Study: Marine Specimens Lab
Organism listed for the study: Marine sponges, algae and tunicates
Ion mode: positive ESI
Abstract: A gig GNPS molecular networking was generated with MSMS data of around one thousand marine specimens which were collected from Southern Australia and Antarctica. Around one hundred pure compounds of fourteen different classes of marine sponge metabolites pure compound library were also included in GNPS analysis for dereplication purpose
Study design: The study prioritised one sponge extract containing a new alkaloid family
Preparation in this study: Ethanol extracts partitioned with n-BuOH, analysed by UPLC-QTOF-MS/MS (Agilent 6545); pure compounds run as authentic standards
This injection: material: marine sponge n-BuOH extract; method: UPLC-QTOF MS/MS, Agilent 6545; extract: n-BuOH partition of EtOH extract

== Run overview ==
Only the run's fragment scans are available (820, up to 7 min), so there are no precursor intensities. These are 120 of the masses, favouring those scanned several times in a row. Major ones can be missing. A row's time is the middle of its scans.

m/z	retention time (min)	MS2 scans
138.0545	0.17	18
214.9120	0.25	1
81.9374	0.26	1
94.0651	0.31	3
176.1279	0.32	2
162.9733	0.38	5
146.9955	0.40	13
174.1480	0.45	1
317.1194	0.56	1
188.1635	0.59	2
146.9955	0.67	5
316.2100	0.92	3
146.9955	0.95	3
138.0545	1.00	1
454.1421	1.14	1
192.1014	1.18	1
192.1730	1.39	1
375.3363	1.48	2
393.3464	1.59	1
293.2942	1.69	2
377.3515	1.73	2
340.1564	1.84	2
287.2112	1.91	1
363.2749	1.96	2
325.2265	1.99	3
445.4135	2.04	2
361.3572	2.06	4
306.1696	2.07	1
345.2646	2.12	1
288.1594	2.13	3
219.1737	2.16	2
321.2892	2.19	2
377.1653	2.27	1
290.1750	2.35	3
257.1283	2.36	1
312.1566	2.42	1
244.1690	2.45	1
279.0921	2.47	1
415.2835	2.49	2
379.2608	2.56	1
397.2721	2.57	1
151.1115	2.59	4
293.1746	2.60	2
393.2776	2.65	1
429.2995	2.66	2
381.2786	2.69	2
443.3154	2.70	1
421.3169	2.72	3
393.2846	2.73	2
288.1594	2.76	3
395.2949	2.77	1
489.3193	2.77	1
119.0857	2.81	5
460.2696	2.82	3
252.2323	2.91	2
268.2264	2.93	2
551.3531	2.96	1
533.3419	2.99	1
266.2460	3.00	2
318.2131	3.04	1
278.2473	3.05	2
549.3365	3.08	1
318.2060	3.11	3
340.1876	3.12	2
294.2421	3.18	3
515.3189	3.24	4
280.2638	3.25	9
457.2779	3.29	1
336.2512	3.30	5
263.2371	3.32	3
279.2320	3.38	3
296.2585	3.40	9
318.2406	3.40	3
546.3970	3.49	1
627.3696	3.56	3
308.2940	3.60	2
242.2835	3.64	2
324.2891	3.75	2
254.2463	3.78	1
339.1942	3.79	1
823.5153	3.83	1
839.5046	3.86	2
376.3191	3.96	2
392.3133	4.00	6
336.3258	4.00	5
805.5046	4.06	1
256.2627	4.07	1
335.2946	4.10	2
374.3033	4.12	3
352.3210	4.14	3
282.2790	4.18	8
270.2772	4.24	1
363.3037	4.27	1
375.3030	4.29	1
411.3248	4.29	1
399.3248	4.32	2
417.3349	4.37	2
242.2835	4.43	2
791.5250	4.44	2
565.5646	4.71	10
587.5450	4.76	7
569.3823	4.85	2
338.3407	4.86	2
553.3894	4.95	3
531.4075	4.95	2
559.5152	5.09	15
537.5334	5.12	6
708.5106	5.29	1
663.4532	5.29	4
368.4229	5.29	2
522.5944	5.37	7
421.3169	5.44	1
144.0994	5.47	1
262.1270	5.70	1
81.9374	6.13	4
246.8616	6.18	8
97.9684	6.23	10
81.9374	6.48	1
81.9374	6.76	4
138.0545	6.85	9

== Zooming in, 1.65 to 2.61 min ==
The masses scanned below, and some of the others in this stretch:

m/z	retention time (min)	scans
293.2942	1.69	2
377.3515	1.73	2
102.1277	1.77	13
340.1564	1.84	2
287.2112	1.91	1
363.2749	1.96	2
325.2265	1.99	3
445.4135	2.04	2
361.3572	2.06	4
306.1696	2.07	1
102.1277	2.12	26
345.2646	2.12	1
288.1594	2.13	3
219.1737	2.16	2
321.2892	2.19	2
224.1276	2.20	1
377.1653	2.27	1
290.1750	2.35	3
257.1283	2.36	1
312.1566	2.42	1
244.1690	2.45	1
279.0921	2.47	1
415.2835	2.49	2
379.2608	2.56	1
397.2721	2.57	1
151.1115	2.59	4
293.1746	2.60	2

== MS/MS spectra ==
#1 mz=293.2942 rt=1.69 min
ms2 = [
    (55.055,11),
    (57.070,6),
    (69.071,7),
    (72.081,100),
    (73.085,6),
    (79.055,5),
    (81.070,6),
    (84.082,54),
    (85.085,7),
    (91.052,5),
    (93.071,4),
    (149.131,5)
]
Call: Tentatively CC(C)=CCCC(C)=CCCC(C)=CCNCCCCN (C19H36N2, [M+H]+). Confidence 0.58.
Structure candidates for C19H36N2 [M+H]+, most likely first: CC(C)=CCCC(C)=CCCC(C)=CCNCCCCN: 0.58 | none of these: 0.42
Assigned peaks: 55.055: C4H7+ | 57.070: C4H9+ | 69.071: C5H9+ | 72.081: C4H10N+ | 79.055: C6H7+ | 81.070: C6H9+ | 84.082: C5H10N+ | 93.071: C7H9+ | 149.131: C11H17+ loss of C8H20N2

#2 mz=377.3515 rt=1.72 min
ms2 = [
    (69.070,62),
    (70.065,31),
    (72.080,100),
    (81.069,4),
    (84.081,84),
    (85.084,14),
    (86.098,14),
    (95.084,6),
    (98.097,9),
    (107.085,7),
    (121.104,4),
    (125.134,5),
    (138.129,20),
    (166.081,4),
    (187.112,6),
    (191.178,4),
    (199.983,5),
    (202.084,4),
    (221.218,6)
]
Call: Likely formula C24H44N2O ([M+H]+, ion C24H45N2O+). Confidence 0.70.
Assigned peaks: 69.070: C5H9+ | 70.065: C4H8N+ | 72.080: C4H10N+ | 81.069: C6H9+ | 84.081: C5H10N+ | 95.084: C7H11+ | 98.097: C6H12N+ | 107.085: C8H11+ | 187.112: C13H15O+ | 191.178: C14H23+ loss of C10H22N2O

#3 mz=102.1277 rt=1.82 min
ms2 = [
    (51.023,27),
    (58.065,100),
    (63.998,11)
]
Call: Likely formula C6H15N ([M+H]+, ion C6H16N+). Confidence 0.97. Class: Organonitrogen compounds.
Structure candidates for C6H15N [M+H]+, most likely first: Triethylamine, CCN(CC)CC: 0.38 | Dipropylamine, CCCNCCC: 0.10 | 1,3-Dimethylbutylamine, CC(C)CC(C)N: 0.09 | N,N-dimethylbutylamine, CCCCN(C)C: 0.07 | none of these: 0.36
Assigned peaks: 58.065: C3H8N+ loss of C3H8

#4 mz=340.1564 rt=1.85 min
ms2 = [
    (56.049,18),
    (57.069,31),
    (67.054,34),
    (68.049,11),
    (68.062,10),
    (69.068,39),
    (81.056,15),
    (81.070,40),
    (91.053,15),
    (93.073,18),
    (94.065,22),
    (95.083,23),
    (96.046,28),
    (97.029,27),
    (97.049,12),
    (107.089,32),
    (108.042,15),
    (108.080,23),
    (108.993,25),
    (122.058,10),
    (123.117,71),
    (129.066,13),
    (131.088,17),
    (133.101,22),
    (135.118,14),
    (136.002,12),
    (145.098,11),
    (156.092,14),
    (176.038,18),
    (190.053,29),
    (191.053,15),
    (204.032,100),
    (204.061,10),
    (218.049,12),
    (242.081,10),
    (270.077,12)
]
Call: Fragments with one fitting formula: 135.118 C10H15+, 123.117 C9H15+, 94.065 C6H8N+, 81.070 C6H9+, 68.049 C4H6N+, 57.069 C4H9+, 56.049 C3H6N+.

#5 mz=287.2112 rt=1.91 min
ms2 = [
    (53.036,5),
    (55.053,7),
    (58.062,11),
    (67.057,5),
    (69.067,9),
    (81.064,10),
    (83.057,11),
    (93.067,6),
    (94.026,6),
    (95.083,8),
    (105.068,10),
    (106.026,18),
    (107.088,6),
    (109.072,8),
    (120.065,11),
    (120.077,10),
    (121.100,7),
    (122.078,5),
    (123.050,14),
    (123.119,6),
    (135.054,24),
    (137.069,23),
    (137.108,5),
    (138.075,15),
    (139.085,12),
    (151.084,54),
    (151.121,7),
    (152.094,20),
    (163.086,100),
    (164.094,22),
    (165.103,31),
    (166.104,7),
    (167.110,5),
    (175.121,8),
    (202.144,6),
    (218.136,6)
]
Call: Fragments with one fitting formula: 55.053 C4H7+.

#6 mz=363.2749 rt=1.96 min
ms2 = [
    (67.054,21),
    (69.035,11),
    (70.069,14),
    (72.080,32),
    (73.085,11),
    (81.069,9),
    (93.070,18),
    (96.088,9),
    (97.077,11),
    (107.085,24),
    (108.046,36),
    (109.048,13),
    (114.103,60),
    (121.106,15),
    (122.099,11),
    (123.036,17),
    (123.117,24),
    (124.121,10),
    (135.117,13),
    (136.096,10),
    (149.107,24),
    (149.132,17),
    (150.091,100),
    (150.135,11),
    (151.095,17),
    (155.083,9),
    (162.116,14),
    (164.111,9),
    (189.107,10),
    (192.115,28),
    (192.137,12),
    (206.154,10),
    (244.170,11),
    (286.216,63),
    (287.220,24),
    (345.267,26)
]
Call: Formula candidates: C20H35N4O2+ 0.29. Neutral losses: H2O to 345.267. Fragments with one fitting formula: 136.096 C5H14NO3+, 135.117 C10H15+, 107.085 C8H11+, 97.077 C5H9N2+, 93.070 C7H9+, 72.080 C4H10N+.

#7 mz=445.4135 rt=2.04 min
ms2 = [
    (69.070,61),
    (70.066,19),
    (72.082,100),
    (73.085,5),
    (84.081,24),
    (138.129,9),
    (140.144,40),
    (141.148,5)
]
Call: Tentatively CC(C)=CCNCCCCN(CC=C(C)C)CC1C(C)=CCC2C(C)(C)C(O)CCC12C (C29H52N2O, [M+H]+). Confidence 0.63.
Structure candidates for C29H52N2O [M+H]+, most likely first: CC(C)=CCNCCCCN(CC=C(C)C)CC1C(C)=CCC2C(C)(C)C(O)CCC12C: 0.63 | none of these: 0.37
Assigned peaks: 69.070: C5H9+ | 70.066: C4H8N+ | 72.082: C4H10N+ | 84.081: C5H10N+ | 140.144: C9H18N+

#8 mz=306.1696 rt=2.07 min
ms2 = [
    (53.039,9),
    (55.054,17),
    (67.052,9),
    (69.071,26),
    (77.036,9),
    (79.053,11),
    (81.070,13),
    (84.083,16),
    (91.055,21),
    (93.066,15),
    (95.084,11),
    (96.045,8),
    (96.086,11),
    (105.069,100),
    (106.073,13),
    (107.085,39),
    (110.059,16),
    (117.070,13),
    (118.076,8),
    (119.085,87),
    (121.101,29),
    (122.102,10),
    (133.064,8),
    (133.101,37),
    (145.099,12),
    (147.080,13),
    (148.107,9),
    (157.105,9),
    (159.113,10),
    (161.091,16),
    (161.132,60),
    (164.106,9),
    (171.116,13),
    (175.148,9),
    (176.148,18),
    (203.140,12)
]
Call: Ion formula probably C17H24NO4+. Confidence 0.81.
Assigned peaks: 53.039: C4H5+ | 55.054: C4H7+ | 69.071: C5H9+ | 79.053: C6H7+ | 81.070: C6H9+ | 91.055: C7H7+ | 96.045: C5H6NO+ | 105.069: C8H9+ | 107.085: C8H11+ loss of C9H13NO4 | 110.059: C6H8NO+ loss of C11H16O3 | 117.070: C9H9+ loss of C8H15NO4 | 119.085: C9H11+ loss of C8H13NO4 | 121.101: C9H13+ loss of C8H11NO4 | 133.064: C9H9O+ loss of C8H15NO3 | 133.101: C10H13+ loss of C7H11NO4 | 147.080: C10H11O+ loss of C7H13NO3 | 161.132: C12H17+ loss of C5H7NO4 | 164.106: C10H14NO+ loss of C7H10O3 | 171.116: C13H15+ loss of C4H9NO4 | 175.148: C13H19+ loss of C4H5NO4

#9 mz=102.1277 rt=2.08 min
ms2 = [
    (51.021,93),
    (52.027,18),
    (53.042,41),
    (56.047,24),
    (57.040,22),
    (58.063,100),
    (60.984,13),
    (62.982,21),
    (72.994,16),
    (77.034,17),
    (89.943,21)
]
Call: Ion formula probably C6H16N+. Much of the strong signal is not assigned to this ion.

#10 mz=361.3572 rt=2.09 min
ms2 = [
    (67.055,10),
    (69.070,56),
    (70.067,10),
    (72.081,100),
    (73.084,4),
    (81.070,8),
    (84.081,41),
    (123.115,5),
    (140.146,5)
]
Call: Likely formula C24H44N2 ([M+H]+, ion C24H45N2+). Confidence 0.88.
Assigned peaks: 67.055: C5H7+ | 69.070: C5H9+ | 72.081: C4H10N+ | 81.070: C6H9+ | 84.081: C5H10N+

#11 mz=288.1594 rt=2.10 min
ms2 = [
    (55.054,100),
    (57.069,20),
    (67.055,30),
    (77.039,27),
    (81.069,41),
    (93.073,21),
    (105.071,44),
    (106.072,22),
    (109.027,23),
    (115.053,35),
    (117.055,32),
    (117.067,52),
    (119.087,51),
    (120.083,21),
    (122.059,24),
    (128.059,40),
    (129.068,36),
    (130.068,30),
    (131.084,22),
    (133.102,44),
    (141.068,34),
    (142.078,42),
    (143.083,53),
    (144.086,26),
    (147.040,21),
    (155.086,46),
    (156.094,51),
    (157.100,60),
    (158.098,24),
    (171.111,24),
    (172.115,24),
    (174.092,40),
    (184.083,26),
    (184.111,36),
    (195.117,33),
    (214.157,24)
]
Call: Likely formula C17H21NO3 ([M+H]+, ion C17H22NO3+). Confidence 0.83.
Assigned peaks: 55.054: C4H7+ | 57.069: C4H9+ | 67.055: C5H7+ | 77.039: C6H5+ | 81.069: C6H9+ | 109.027: C6H5O2+ loss of C11H17NO | 115.053: C9H7+ loss of C8H15NO3 | 117.055: C5H9O3+ loss of C12H13N | 119.087: C9H11+ loss of C8H11NO3 | 122.059: C7H8NO+ loss of C10H14O2 | 131.084: C10H11+ loss of C7H11NO3 | 133.102: C10H13+ loss of C7H9NO3 | 141.068: C11H9+ loss of C6H13NO3 | 155.086: C12H11+ loss of C5H11NO3 | 157.100: C12H13+ loss of C5H9NO3 | 174.092: C11H12NO+ loss of C6H10O2 | 184.111: C13H14N+ loss of C4H8O3 | 195.117: C15H15+ loss of C2H7NO3

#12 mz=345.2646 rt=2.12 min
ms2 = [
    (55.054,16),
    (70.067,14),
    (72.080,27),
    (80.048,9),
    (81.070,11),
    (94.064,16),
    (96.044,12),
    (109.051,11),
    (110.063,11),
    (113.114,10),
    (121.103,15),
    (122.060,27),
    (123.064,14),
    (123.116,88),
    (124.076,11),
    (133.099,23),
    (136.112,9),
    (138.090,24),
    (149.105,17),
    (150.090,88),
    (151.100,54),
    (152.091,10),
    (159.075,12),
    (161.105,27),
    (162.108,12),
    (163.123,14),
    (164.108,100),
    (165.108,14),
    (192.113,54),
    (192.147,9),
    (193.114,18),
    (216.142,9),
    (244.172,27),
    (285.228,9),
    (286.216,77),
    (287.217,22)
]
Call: Formula candidates: C20H33N4O+ 0.63. The first would be C20H32N4O as [M+H]+. Under C20H33N4O+: peaks explained: 286.216 C19H28NO+, 192.113 C10H14N3O+, 164.108 C10H14NO+, 163.123 C10H15N2+, 150.090 C9H12NO+, 138.090 C8H12NO+, 136.112 C9H14N+, 124.076 C7H10NO+, 123.116 C9H15+, 122.060 C7H8NO+, 109.051 C4H5N4+, 96.044 C5H6NO+, 94.064 C6H8N+, 81.070 C6H9+, 72.080 C4H10N+, 55.054 C4H7+.

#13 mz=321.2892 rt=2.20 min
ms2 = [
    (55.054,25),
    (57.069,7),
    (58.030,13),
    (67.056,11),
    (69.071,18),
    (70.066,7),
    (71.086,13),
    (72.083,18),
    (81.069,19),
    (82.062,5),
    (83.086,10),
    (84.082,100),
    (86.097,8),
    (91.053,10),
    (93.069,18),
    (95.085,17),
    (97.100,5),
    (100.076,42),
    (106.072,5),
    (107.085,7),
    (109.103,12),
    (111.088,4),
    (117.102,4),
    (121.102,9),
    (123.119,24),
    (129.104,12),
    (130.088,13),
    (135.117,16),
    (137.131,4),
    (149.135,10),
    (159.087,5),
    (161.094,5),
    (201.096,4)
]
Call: Ion formula probably C20H37N2O+. The call may need more than this one scan. Confidence 0.50.
Assigned peaks: 55.054: C4H7+ | 57.069: C4H9+ | 67.056: C5H7+ | 69.071: C5H9+ | 70.066: C4H8N+ | 71.086: C5H11+ | 81.069: C6H9+ | 83.086: C6H11+ | 84.082: C5H10N+ | 86.097: C5H12N+ | 91.053: C7H7+ | 93.069: C7H9+ | 95.085: C7H11+ | 97.100: C7H13+ | 100.076: C5H10NO+ | 107.085: C8H11+ | 117.102: C5H13N2O+ | 121.102: C9H13+ | 135.117: C10H15+ loss of C10H22N2O | 137.131: C10H17+ loss of C10H20N2O

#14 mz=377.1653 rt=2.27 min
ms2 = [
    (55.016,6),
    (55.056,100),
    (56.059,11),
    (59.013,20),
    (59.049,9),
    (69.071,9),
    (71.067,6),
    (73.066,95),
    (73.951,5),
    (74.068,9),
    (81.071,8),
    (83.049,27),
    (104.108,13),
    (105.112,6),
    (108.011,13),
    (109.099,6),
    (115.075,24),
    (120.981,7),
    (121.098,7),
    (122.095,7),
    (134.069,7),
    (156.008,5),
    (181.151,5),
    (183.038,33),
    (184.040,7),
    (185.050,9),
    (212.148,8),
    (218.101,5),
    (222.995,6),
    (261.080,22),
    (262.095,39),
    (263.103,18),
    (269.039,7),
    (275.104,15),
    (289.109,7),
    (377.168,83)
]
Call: Fragments with one fitting formula: 104.108 C5H14NO+, 81.071 C6H9+, 59.049 C3H7O+, 59.013 C2H3O2+, 55.056 C4H7+.

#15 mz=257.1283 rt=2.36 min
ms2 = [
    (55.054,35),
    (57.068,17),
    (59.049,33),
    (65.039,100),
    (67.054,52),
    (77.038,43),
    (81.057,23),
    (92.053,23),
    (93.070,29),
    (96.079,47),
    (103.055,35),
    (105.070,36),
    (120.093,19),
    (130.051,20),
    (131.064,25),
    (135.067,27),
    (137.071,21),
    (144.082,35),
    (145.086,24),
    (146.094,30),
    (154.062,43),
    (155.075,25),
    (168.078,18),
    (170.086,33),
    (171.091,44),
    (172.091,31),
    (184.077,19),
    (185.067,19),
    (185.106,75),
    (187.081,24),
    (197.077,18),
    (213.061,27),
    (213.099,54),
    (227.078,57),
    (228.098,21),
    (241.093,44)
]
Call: Fragments with one fitting formula: 105.070 C8H9+, 103.055 C8H7+, 93.070 C7H9+, 77.038 C6H5+, 67.054 C5H7+, 65.039 C5H5+, 59.049 C3H7O+, 55.054 C4H7+.

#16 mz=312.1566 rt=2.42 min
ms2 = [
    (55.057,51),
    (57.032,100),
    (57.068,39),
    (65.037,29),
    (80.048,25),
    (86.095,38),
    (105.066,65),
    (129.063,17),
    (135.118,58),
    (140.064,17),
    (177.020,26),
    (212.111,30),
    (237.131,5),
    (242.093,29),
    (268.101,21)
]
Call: Ion formula probably C17H23NNaO3+. This ion alone may not settle the call.

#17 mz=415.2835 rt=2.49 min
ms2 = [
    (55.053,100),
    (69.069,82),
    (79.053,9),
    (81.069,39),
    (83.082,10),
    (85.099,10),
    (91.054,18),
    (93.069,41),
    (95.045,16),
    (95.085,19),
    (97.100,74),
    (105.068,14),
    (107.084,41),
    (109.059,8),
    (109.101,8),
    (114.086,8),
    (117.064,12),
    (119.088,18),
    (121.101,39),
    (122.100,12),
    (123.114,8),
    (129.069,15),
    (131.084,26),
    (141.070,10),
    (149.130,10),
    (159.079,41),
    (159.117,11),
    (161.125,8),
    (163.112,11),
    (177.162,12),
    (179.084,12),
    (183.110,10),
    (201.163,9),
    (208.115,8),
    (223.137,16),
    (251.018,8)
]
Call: Ion formula probably C26H39O4+. Confidence 0.87.
Assigned peaks: 55.053: C4H7+ | 69.069: C5H9+ | 79.053: C6H7+ | 81.069: C6H9+ | 91.054: C7H7+ | 93.069: C7H9+ | 95.085: C7H11+ | 97.100: C7H13+ | 105.068: C8H9+ | 107.084: C8H11+ | 109.101: C8H13+ | 121.101: C9H13+ | 129.069: C10H9+ | 141.070: C11H9+ | 159.079: C11H11O+ | 159.117: C12H15+ | 163.112: C11H15O+ | 177.162: C13H21+ | 179.084: C14H11+ | 201.163: C15H21+

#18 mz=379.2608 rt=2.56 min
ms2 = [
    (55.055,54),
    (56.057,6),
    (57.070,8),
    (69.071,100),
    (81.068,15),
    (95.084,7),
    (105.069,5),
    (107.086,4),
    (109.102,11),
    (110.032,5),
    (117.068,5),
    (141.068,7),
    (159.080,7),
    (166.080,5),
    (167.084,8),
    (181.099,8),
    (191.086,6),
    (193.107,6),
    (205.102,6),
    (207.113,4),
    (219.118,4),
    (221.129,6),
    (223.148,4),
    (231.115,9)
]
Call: Ion formula probably C26H35O2+. This ion alone may not settle the call. Confidence 0.84.
Assigned peaks: 55.055: C4H7+ | 57.070: C4H9+ | 69.071: C5H9+ | 95.084: C7H11+ | 105.069: C8H9+ | 107.086: C8H11+ | 109.102: C8H13+ | 141.068: C11H9+ | 159.080: C11H11O+ | 167.084: C13H11+ | 191.086: C15H11+ loss of C11H24O2 | 205.102: C16H13+ loss of C10H22O2 | 219.118: C17H15+ loss of C9H20O2 | 223.148: C17H19+ loss of C9H16O2

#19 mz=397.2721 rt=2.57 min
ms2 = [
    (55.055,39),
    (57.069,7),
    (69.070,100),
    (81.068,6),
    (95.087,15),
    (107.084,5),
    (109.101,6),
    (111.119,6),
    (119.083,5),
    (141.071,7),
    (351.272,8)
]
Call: Ion formula probably C26H37O3+. Confidence 0.87.
Assigned peaks: 55.055: C4H7+ | 57.069: C4H9+ | 69.070: C5H9+ | 95.087: C7H11+ | 107.084: C8H11+ | 109.101: C8H13+

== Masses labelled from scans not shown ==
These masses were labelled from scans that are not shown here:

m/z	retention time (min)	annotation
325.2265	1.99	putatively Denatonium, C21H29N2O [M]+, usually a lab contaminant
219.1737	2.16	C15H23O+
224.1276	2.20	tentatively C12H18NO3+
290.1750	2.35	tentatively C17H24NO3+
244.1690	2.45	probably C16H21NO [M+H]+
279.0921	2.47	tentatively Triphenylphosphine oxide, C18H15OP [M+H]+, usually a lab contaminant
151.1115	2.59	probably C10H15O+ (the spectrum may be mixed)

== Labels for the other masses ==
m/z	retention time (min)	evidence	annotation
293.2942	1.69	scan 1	tentatively CC(C)=CCCC(C)=CCCC(C)=CCNCCCCN, C19H36N2 [M+H]+
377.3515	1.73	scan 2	probably C24H44N2O [M+H]+
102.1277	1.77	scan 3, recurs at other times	probably C6H15N [M+H]+ (perhaps background, or a peak's tail)
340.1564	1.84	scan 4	no label
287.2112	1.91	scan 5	no label
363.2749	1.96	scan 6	no label
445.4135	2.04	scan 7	tentatively CC(C)=CCNCCCCN(CC=C(C)C)CC1C(C)=CCC2C(C)(C)C(O)CCC12C, C29H52N2O [M+H]+
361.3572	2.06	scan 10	probably C24H44N2 [M+H]+
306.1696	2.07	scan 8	tentatively C17H24NO4+
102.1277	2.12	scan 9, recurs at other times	tentatively C6H16N+ (the spectrum may be mixed) (perhaps background, or a peak's tail)
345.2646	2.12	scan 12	no label
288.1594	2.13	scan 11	probably C17H21NO3 [M+H]+
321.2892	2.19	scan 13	tentatively C20H37N2O+
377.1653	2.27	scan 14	no label
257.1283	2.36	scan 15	no label
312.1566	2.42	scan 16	tentatively C17H23NNaO3+
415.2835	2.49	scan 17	tentatively C26H39O4+
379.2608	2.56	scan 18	tentatively C26H35O2+
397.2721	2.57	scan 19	tentatively C26H37O3+
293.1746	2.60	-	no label